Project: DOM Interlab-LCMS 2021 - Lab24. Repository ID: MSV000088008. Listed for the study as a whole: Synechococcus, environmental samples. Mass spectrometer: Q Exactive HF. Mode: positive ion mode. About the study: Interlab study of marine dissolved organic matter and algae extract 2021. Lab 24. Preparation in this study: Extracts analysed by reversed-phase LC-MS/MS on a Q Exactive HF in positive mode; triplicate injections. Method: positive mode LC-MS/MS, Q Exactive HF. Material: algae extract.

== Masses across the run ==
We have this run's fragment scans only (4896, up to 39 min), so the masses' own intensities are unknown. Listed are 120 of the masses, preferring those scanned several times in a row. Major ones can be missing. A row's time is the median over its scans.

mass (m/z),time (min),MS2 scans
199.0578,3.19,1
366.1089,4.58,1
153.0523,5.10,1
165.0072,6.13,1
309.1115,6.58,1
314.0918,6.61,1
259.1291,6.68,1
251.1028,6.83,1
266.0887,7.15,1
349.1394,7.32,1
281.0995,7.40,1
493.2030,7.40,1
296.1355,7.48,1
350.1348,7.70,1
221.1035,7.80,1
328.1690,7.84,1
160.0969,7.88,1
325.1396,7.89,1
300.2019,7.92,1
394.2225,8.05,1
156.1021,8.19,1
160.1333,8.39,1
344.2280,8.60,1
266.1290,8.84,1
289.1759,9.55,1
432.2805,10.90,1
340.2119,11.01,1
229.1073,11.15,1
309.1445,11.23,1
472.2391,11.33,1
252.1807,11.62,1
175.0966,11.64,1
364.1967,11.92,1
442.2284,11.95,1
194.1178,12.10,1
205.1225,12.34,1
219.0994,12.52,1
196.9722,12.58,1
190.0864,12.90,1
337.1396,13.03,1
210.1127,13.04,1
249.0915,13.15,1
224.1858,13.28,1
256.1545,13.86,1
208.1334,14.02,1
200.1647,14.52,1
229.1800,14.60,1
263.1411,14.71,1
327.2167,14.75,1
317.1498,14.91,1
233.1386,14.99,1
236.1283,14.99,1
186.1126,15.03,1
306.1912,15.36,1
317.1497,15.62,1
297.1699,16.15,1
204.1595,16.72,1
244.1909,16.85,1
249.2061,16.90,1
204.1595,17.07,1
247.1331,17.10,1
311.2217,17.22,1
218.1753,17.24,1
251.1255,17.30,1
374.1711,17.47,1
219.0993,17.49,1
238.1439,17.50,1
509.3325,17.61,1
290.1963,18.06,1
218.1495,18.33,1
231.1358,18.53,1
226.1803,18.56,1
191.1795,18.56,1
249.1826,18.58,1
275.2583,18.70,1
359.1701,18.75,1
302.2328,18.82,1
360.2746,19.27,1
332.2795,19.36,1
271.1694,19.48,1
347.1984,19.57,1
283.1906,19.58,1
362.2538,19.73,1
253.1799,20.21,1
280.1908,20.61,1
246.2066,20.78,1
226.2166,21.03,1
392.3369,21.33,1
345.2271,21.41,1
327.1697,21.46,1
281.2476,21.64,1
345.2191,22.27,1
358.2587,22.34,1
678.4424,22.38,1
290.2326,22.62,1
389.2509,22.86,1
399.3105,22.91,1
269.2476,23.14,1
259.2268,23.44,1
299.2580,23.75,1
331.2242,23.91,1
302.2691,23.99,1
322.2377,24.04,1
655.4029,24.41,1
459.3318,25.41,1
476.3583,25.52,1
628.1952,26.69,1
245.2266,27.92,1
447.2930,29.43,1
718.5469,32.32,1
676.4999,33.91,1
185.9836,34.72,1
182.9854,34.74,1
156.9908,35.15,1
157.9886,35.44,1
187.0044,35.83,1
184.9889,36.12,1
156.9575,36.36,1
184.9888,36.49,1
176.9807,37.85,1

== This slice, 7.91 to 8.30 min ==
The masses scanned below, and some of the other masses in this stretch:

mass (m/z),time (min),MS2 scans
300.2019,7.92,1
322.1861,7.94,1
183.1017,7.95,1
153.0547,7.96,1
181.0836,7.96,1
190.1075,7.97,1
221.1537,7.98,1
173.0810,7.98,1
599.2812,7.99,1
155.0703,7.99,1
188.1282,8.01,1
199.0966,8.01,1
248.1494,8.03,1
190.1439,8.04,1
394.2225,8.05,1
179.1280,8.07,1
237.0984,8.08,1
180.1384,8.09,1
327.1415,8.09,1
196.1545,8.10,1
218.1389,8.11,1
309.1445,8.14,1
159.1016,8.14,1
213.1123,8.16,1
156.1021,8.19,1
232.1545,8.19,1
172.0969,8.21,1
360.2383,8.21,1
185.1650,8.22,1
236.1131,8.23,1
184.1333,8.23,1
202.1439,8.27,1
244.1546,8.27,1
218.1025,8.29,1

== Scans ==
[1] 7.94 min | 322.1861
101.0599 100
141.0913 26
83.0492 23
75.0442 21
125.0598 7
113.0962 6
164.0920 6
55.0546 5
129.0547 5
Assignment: Likely formula C14H24O7 ([M+NH4]+, ion C14H28NO7+). Confidence 0.97.
Assigned peaks:
164.0920: C6H14NO4+
141.0913: C8H13O2+
129.0547: C6H9O3+
125.0598: C7H9O2+
113.0962: C7H13O+
101.0599: C5H9O2+
83.0492: C5H7O+
75.0442: C3H7O2+
55.0546: C4H7+

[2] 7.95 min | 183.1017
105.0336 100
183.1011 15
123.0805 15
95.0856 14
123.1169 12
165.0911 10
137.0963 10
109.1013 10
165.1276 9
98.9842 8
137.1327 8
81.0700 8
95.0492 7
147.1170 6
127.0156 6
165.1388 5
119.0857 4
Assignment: Likely formula C10H14O3 ([M+H]+, ion C10H15O3+). Confidence 0.82.
Assigned peaks:
183.1011: precursor
165.0911: C10H13O2+ loss of H2O
137.0963: C9H13O+ loss of CH2O2
123.0805: C8H11O+ loss of C2H4O2
119.0857: C9H11+ loss of CH2O2 + H2O
109.1013: C8H13+ loss of C2H2O3
105.0336: C7H5O+
95.0856: C7H11+ loss of C3H4O3
95.0492: C6H7O+ loss of C4H8O2
81.0700: C6H9+

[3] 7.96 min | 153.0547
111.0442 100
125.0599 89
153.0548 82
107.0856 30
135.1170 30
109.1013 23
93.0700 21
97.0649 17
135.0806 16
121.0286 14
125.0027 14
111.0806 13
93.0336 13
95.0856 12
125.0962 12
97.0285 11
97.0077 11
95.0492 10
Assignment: Likely formula C8H8O3 ([M+H]+, ion C8H9O3+). Confidence 0.75.
Assigned peaks:
153.0548: precursor
125.0599: C7H9O2+ loss of CO
121.0286: C7H5O2+ loss of CH4O
111.0442: C6H7O2+ loss of C2H2O
97.0649: C6H9O+ loss of C2O2
97.0285: C5H5O2+ loss of C3H4O
95.0492: C6H7O+ loss of C2H2O2
93.0336: C6H5O+ loss of C2H4O2

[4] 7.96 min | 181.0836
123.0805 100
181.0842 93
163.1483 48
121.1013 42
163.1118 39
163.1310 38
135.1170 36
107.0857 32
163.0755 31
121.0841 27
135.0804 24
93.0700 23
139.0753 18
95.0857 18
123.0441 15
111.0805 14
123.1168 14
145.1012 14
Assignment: Tentative composition C8H14NaO3+.

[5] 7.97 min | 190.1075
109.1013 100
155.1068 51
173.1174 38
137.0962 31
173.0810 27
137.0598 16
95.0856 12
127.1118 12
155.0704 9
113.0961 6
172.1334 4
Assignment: Ion formula C8H16NO4+; adduct and structure open.

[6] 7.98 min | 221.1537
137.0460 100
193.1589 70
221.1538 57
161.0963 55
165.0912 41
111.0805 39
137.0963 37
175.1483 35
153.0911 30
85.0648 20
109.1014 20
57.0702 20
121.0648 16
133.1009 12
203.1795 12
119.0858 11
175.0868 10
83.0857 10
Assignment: Likely formula C14H20O2 ([M+H]+, ion C14H21O2+). Confidence 0.77.
Assigned peaks:
221.1538: precursor
193.1589: C13H21O+ loss of CO
175.1483: C13H19+ loss of CH2O2
165.0912: C10H13O2+ loss of C4H8
161.0963: C11H13O+ loss of C3H8O
153.0911: C9H13O2+ loss of C5H8
137.0963: C9H13O+ loss of C5H8O
133.1009: C10H13+ loss of C4H8O2
121.0648: C8H9O+
119.0858: C9H11+
111.0805: C7H11O+
109.1014: C8H13+
85.0648: C5H9O+
83.0857: C6H11+
57.0702: C4H9+
Ranked candidates for C14H20O2 [M+H]+:
2,6-Di-tert-butyl-1,4-benzoquinone, CC(C)(C)C1=CC(=O)C=C(C(C)(C)C)C1=O: 0.16
3,5-Di-tert-butyl-o-benzoquinone, CC(C)(C)C1=CC(=O)C(=O)C(C(C)(C)C)=C1: 0.07
CC(C)(C)C1=CC(=O)C(C(C)(C)C)=CC1=O: 0.05
something else: 0.72

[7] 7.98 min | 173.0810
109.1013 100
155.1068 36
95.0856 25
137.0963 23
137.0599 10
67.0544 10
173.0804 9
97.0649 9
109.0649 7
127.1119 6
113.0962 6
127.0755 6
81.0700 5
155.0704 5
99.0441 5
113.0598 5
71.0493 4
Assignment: Likely formula C8H12O4 ([M+H]+, ion C8H13O4+).

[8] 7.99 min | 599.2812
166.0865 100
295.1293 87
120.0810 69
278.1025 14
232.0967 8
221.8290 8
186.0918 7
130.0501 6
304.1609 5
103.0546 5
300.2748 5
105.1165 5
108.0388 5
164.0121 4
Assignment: Fragments with one fitting formula: 166.0865 C9H12NO2+, 130.0501 C5H8NO3+, 120.0810 C8H10N+, 103.0546 C8H7+. Ranked ion formulas (unconfirmed): C28H43N2O12+ 0.36.

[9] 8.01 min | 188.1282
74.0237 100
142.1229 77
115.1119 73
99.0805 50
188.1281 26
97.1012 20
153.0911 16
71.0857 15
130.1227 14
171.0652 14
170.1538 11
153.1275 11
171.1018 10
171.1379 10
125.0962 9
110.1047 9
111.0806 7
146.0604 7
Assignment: Likely formula C9H17NO3 ([M+H]+, ion C9H18NO3+). Confidence 0.95. Likely class: Carboxylic acids and derivatives.
Assigned peaks:
188.1281: precursor
171.1018: C9H15O3+ loss of NH3
153.0911: C9H13O2+ loss of H2O + NH3
142.1229: C8H16NO+ loss of CH2O2
130.1227: C7H16NO+ loss of C2H2O2
125.0962: C8H13O+ loss of CH5NO2
115.1119: C7H15O+ loss of C2H3NO2
111.0806: C7H11O+ loss of C2H7NO2
99.0805: C6H11O+ loss of C3H7NO2
97.1012: C7H13+ loss of C2H5NO3
74.0237: C2H4NO2+
71.0857: C5H11+
Ranked candidates for C9H17NO3 [M+H]+:
2-amino-4-oxononanoic acid, CCCCCC(=O)CC(N)C(=O)O: 0.52
something else: 0.48

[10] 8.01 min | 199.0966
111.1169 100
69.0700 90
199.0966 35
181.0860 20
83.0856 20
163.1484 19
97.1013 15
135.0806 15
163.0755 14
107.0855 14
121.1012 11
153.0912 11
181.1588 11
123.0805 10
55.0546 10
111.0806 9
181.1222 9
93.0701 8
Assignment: Ion formula C10H15O4+; adduct and structure open. Confidence 1.00.
Assigned peaks:
199.0966: precursor
181.0860: C10H13O3+ loss of H2O
163.0755: C10H11O2+ loss of 2 H2O
153.0912: C9H13O2+ loss of CH2O2
135.0806: C9H11O+ loss of CH2O2 + H2O
123.0805: C8H11O+ loss of C2H4O3
111.1169: C8H15+ loss of C2O4
111.0806: C7H11O+ loss of C3H4O3
107.0855: C8H11+ loss of C2H4O4
97.1013: C7H13+
93.0701: C7H9+
83.0856: C6H11+
69.0700: C5H9+
55.0546: C4H7+

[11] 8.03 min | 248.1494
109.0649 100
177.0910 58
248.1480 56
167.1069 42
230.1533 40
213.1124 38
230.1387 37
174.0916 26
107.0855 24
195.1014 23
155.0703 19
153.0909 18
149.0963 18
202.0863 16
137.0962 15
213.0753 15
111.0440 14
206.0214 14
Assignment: Ion formula C11H22NO5+; adduct and structure open. Confidence 1.00.
Assigned peaks:
248.1480: precursor
230.1387: C11H20NO4+ loss of H2O
213.1124: C11H17O4+ loss of H2O + NH3
195.1014: C11H15O3+ loss of 2 H2O + NH3
177.0910: C11H13O2+
167.1069: C10H15O2+
155.0703: C8H11O3+
153.0909: C9H13O2+
149.0963: C10H13O+
137.0962: C9H13O+
111.0440: C6H7O2+
109.0649: C7H9O+
107.0855: C8H11+

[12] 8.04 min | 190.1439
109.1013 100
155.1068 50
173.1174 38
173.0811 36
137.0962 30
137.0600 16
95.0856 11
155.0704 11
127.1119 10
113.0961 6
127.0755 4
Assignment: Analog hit: gamma-Decalactone | CCCCCCC1CCC(=O)O1 | [M+NH4]+ | delta +1.9793 | +O -CH2. 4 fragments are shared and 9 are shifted. Formula C9H16O3, [M+NH4]+. The scaffold is a hypothesis.
Assigned peaks:
173.1174: C9H17O3+ loss of NH3
155.1068: C9H15O2+ loss of H2O + NH3
137.0962: C9H13O+ loss of 2 H2O + NH3
127.0755: C7H11O2+
113.0961: C7H13O+ loss of C2H7NO2
109.1013: C8H13+
95.0856: C7H11+

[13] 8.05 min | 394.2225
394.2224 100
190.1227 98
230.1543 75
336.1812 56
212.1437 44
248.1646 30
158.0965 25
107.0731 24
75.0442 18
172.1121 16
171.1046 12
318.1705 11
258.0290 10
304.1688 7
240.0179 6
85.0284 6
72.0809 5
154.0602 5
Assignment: Ion formula C21H32NO6+; adduct and structure open. Confidence 0.96.
Assigned peaks:
394.2224: precursor
336.1812: C18H26NO5+ loss of C3H6O
318.1705: C18H24NO4+ loss of C3H8O2
248.1646: C15H22NO2+
230.1543: C15H20NO+
212.1437: C15H18N+
190.1227: C12H16NO+
172.1121: C12H14N+
171.1046: C12H13N+•
158.0965: C11H12N+
107.0731: C7H9N+•
85.0284: C4H5O2+
75.0442: C3H7O2+
72.0809: C4H10N+

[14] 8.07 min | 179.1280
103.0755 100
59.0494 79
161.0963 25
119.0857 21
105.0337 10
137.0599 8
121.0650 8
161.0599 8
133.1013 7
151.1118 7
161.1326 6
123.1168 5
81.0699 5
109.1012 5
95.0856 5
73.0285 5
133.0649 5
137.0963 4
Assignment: Likely formula C8H18O4 ([M+H]+, ion C8H19O4+). Confidence 0.98.
Assigned peaks:
103.0755: C5H11O2+ loss of C3H8O2
95.0856: C7H11+
81.0699: C6H9+
73.0285: C3H5O2+
59.0494: C3H7O+
Ranked candidates for C8H18O4 [M+H]+:
2-(2-(2-ethoxyethoxy)ethoxy)ethanol, COCCOCCOCCOC: 0.14
something else: 0.86

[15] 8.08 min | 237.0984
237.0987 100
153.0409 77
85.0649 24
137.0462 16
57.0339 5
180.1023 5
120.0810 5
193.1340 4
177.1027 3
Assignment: Likely formula C10H12N4O3 ([M+H]+, ion C10H13N4O3+). Confidence 0.71. Likely class: Imidazopyrimidines.
Assigned peaks:
237.0987: precursor
153.0409: C5H5N4O2+ loss of C5H8O
137.0462: C5H5N4O+
120.0810: C8H10N+
85.0649: C5H9O+
57.0339: C3H5O+

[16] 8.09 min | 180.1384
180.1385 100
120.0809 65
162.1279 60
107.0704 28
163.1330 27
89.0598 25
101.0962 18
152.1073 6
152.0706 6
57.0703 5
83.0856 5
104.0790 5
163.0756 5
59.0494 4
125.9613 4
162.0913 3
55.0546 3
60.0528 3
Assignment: Ion formula C11H18NO+; adduct and structure open. Confidence 0.97.
Assigned peaks:
180.1385: precursor
162.1279: C11H16N+ loss of H2O
152.1073: C9H14NO+ loss of C2H4
120.0809: C8H10N+ loss of C3H8O
101.0962: C6H13O+ loss of C5H5N
83.0856: C6H11+ loss of C5H7NO
59.0494: C3H7O+
57.0703: C4H9+
55.0546: C4H7+

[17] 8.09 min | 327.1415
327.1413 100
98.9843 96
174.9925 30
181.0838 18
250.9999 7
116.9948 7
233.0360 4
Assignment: Tentative composition C14H24NaO7+. This ion alone may not settle the call. Confidence 0.75.
Assigned peaks:
327.1413: precursor
181.0838: C8H14NaO3+

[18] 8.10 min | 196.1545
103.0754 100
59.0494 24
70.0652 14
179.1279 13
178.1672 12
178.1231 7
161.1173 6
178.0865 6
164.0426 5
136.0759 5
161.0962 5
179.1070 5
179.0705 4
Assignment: Comes out with scan 14, and together they fit one molecule, C8H18O4, as [M+H]+ there and [M+NH4]+ here. [M+NH4]+ of C8H18O4; a weak lead is 2-(2-(2-ethoxyethoxy)ethoxy)ethanol, COCCOCCOCCOC or something close to it. Confidence 0.69. Likely class: Organooxygen compounds.
Assigned peaks:
179.1279: C8H19O4+ loss of NH3
161.1173: C8H17O3+ loss of H2O + NH3
103.0754: C5H11O2+
59.0494: C3H7O+
Ranked candidates for C8H18O4 [M+NH4]+:
2-(2-(2-ethoxyethoxy)ethoxy)ethanol, COCCOCCOCCOC: 0.29
something else: 0.71

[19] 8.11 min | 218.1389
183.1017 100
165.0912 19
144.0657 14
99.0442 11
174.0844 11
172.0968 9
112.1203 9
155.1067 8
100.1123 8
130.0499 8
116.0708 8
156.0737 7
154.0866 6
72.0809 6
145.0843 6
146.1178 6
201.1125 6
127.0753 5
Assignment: Ion formula C10H20NO4+; adduct and structure open. Confidence 0.99.
Assigned peaks:
201.1125: C10H17O4+ loss of NH3
183.1017: C10H15O3+ loss of H2O + NH3
172.0968: C8H14NO3+ loss of C2H6O
165.0912: C10H13O2+ loss of 2 H2O + NH3
155.1067: C9H15O2+ loss of CH5NO2
154.0866: C8H12NO2+
146.1178: C7H16NO2+ loss of C3H4O2
144.0657: C6H10NO3+ loss of C4H10O
130.0499: C5H8NO3+ loss of C5H12O
127.0753: C7H11O2+ loss of C3H9NO2
116.0708: C5H10NO2+
100.1123: C6H14N+
99.0442: C5H7O2+
72.0809: C4H10N+

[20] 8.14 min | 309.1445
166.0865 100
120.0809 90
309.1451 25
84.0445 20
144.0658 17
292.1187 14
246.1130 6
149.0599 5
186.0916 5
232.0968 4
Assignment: Likely formula C15H20N2O5 ([M+H]+, ion C15H21N2O5+). Confidence 0.99. Likely class: Carboxylic acids and derivatives.
Assigned peaks:
309.1451: precursor
292.1187: C15H18NO5+ loss of NH3
246.1130: C14H16NO3+ loss of CH5NO2
232.0968: C13H14NO3+ loss of C2H7NO2
186.0916: C12H12NO+
166.0865: C9H12NO2+
149.0599: C9H9O2+
144.0658: C6H10NO3+
120.0809: C8H10N+
84.0445: C4H6NO+
Ranked candidates for C15H20N2O5 [M+H]+:
COC(=O)C(N)CCC(=O)NC(Cc1ccccc1)C(=O)O (in silico): 0.16
something else: 0.84

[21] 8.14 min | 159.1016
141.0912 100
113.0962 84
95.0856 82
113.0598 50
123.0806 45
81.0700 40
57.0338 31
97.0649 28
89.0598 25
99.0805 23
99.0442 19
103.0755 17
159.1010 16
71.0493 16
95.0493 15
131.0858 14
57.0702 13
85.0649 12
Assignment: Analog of Allyl hexanoate (C=CCOC(=O)CCCCC); mass difference +1.9793, +O -CH2. 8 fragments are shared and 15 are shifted. Ion C8H15O3+, neutral C8H14O3. The scaffold is a hypothesis.
Assigned peaks:
159.1010: precursor
141.0912: C8H13O2+ loss of H2O
123.0806: C8H11O+ loss of 2 H2O
113.0962: C7H13O+ loss of CH2O2
113.0598: C6H9O2+ loss of C2H6O
99.0805: C6H11O+ loss of C2H4O2
99.0442: C5H7O2+ loss of C3H8O
97.0649: C6H9O+ loss of C2H6O2
95.0856: C7H11+ loss of CH2O2 + H2O
95.0493: C6H7O+
85.0649: C5H9O+ loss of C3H6O2
81.0700: C6H9+ loss of C2H6O3
71.0493: C4H7O+ loss of C4H8O2
57.0702: C4H9+
57.0338: C3H5O+

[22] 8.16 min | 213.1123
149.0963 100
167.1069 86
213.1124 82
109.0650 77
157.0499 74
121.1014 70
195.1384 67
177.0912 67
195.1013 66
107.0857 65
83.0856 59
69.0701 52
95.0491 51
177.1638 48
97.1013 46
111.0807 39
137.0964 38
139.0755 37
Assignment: Ion formula C11H17O4+; adduct and structure open. Confidence 0.99.
Assigned peaks:
213.1124: precursor
195.1013: C11H15O3+ loss of H2O
177.0912: C11H13O2+ loss of 2 H2O
167.1069: C10H15O2+ loss of CH2O2
157.0499: C7H9O4+ loss of C4H8
149.0963: C10H13O+ loss of CH2O2 + H2O
139.0755: C8H11O2+ loss of C3H6O2
137.0964: C9H13O+ loss of C2H4O3
111.0807: C7H11O+
109.0650: C7H9O+
107.0857: C8H11+
97.1013: C7H13+
95.0491: C6H7O+
83.0856: C6H11+
69.0701: C5H9+

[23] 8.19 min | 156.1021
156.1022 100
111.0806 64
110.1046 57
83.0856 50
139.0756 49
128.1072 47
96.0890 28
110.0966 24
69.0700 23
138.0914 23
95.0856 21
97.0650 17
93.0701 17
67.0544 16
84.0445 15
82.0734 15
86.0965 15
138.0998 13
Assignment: Neutral losses: NH3 to 139.0756, CO to 128.1072, CH3NO to 111.0806, CH2O2 to 110.0966. Fragments with one fitting formula: 139.0756 C8H11O2+, 138.0914 C8H12NO+, 128.1072 C7H14NO+, 111.0806 C7H11O+, 110.0966 C7H12N+, 97.0650 C6H9O+, 95.0856 C7H11+, 93.0701 C7H9+, 86.0965 C5H12N+, 84.0445 C4H6NO+, 83.0856 C6H11+, 69.0700 C5H9+, 67.0544 C5H7+.

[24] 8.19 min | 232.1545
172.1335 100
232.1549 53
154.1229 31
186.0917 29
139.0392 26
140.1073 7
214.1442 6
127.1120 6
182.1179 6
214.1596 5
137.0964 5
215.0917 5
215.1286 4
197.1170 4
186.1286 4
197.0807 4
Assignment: Ion formula C11H22NO4+; adduct and structure open. Confidence 1.00.
Assigned peaks:
232.1549: precursor
215.1286: C11H19O4+ loss of NH3
214.1442: C11H20NO3+ loss of H2O
197.1170: C11H17O3+ loss of H2O + NH3
182.1179: C10H16NO2+
172.1335: C9H18NO2+ loss of C2H4O2
154.1229: C9H16NO+ loss of C2H6O3
140.1073: C8H14NO+ loss of C3H8O3
137.0964: C9H13O+
127.1120: C8H15O+

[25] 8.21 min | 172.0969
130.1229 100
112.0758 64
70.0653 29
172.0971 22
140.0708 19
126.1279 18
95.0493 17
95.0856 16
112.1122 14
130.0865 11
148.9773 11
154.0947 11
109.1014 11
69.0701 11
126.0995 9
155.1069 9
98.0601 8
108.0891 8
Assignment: Likely formula C8H13NO3 ([M+H]+, ion C8H14NO3+). Confidence 0.85.
Assigned peaks:
172.0971: precursor
140.0708: C7H10NO2+ loss of CH4O
130.0865: C6H12NO2+ loss of C2H2O
112.0758: C6H10NO+ loss of C2H4O2
98.0601: C5H8NO+ loss of C3H6O2
95.0856: C7H11+ loss of CH3NO3
95.0493: C6H7O+ loss of C2H7NO2
70.0653: C4H8N+
69.0701: C5H9+

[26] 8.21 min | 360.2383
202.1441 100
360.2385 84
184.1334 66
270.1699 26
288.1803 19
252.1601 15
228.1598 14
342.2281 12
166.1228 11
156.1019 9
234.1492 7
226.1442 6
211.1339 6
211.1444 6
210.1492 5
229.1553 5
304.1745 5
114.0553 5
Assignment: Likely formula C18H33NO6 ([M+H]+, ion C18H34NO6+). Confidence 0.90.
Assigned peaks:
360.2385: precursor
342.2281: C18H32NO5+ loss of H2O
288.1803: C14H26NO5+ loss of C4H8O
270.1699: C14H24NO4+ loss of C4H10O2
228.1598: C12H22NO3+
226.1442: C12H20NO3+
211.1339: C12H19O3+
210.1492: C12H20NO2+
202.1441: C10H20NO3+
184.1334: C10H18NO2+
166.1228: C10H16NO+
156.1019: C8H14NO2+
114.0553: C5H8NO2+

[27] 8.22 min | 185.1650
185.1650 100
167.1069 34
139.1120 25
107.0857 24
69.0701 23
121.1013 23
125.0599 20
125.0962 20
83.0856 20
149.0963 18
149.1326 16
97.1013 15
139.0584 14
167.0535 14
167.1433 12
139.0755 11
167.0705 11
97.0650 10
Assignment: Fragments with one fitting formula: 139.1120 C9H15O+, 125.0962 C8H13O+, 97.1013 C7H13+, 97.0650 C6H9O+, 83.0856 C6H11+, 69.0701 C5H9+.

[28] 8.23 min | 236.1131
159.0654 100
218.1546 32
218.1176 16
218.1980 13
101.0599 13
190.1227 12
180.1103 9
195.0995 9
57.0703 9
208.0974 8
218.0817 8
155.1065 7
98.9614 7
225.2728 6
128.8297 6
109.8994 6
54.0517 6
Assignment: Tentative composition C9H18NO6+. A better scan would help confirm this. Confidence 0.78.
Assigned peaks:
159.0654: C7H11O4+ loss of C2H7NO2
101.0599: C5H9O2+
57.0703: C4H9+
Ranked candidates for C9H14O6 [M+NH4]+:
triacetin, CC(=O)OCC(COC(C)=O)OC(C)=O: 0.31
something else: 0.69

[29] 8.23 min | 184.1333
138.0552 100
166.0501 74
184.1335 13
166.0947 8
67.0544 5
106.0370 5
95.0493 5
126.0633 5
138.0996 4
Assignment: Ion formula C10H18NO2+; adduct and structure open. Much of the strong signal is not assigned to this ion.

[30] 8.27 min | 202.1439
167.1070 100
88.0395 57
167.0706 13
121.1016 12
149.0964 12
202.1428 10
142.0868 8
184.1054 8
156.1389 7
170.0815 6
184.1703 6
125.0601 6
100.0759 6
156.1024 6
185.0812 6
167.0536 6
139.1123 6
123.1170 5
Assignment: Ion formula C10H20NO3+; adduct and structure open. Confidence 1.00.
Assigned peaks:
202.1428: precursor
167.1070: C10H15O2+ loss of H2O + NH3
156.1389: C9H18NO+ loss of CH2O2
156.1024: C8H14NO2+ loss of C2H6O
149.0964: C10H13O+ loss of 2 H2O + NH3
139.1123: C9H15O+ loss of CH5NO2
125.0601: C7H9O2+
123.1170: C9H15+ loss of CH5NO3

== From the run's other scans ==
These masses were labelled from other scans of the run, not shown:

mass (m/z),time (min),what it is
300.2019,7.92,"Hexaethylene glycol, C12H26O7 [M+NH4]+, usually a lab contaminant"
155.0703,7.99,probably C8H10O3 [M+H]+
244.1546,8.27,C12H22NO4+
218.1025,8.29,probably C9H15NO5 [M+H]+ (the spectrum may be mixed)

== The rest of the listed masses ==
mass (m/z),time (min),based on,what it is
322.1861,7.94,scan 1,probably C14H24O7 [M+NH4]+
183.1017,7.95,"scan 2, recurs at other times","probably C10H14O3 [M+H]+ (perhaps background, or a peak's tail)"
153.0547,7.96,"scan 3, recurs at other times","probably C8H8O3 [M+H]+ (perhaps background, or a peak's tail)"
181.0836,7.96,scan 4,tentatively C8H14NaO3+
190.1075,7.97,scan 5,probably C8H16NO4+
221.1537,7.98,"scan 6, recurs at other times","probably C14H20O2 [M+H]+ (perhaps background, or a peak's tail)"
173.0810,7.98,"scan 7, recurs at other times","probably C8H12O4 [M+H]+ (perhaps background, or a peak's tail)"
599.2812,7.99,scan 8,unassigned
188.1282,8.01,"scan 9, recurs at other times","probably C9H17NO3 [M+H]+ (perhaps background, or a peak's tail)"
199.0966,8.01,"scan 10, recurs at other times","C10H15O4+ (perhaps background, or a peak's tail)"
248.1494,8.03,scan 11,C11H22NO5+
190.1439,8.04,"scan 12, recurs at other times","probably C9H16O3 [M+NH4]+ (perhaps background, or a peak's tail)"
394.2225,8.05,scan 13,C21H32NO6+
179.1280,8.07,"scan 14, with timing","probably [M+H]+ of the molecule that gives 196.1545 (tentatively 2-(2-(2-ethoxyethoxy)ethoxy)ethanol or an isomer), usually a lab contaminant"
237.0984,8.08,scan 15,probably C10H12N4O3 [M+H]+
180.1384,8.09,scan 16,C11H18NO+
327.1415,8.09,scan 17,tentatively C14H24NaO7+
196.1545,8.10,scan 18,"tentatively 2-(2-(2-ethoxyethoxy)ethoxy)ethanol or an isomer, C8H18O4 [M+NH4]+, usually a lab contaminant"
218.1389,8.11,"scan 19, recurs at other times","C10H20NO4+ (perhaps background, or a peak's tail)"
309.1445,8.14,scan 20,probably C15H20N2O5 [M+H]+
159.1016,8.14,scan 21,C8H15O3+
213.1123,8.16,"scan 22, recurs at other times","C11H17O4+ (perhaps background, or a peak's tail)"
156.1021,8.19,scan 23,unassigned
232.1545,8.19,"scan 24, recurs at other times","C11H22NO4+ (perhaps background, or a peak's tail)"
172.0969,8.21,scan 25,probably C8H13NO3 [M+H]+
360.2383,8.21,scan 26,probably C18H33NO6 [M+H]+
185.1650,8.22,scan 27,unassigned
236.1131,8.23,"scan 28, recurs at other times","tentatively C9H18NO6+ (perhaps background, or a peak's tail)"
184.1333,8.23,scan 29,probably C10H18NO2+ (the spectrum may be mixed)
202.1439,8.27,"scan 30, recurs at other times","C10H20NO3+ (perhaps background, or a peak's tail)"

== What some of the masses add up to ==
- At 8.10 min, 2 masses probably come from one molecule, tentatively 2-(2-(2-ethoxyethoxy)ethoxy)ethanol or an isomer (C8H18O4), usually a lab contaminant: 196.1545 [M+NH4]+ and 179.1280 [M+H]+.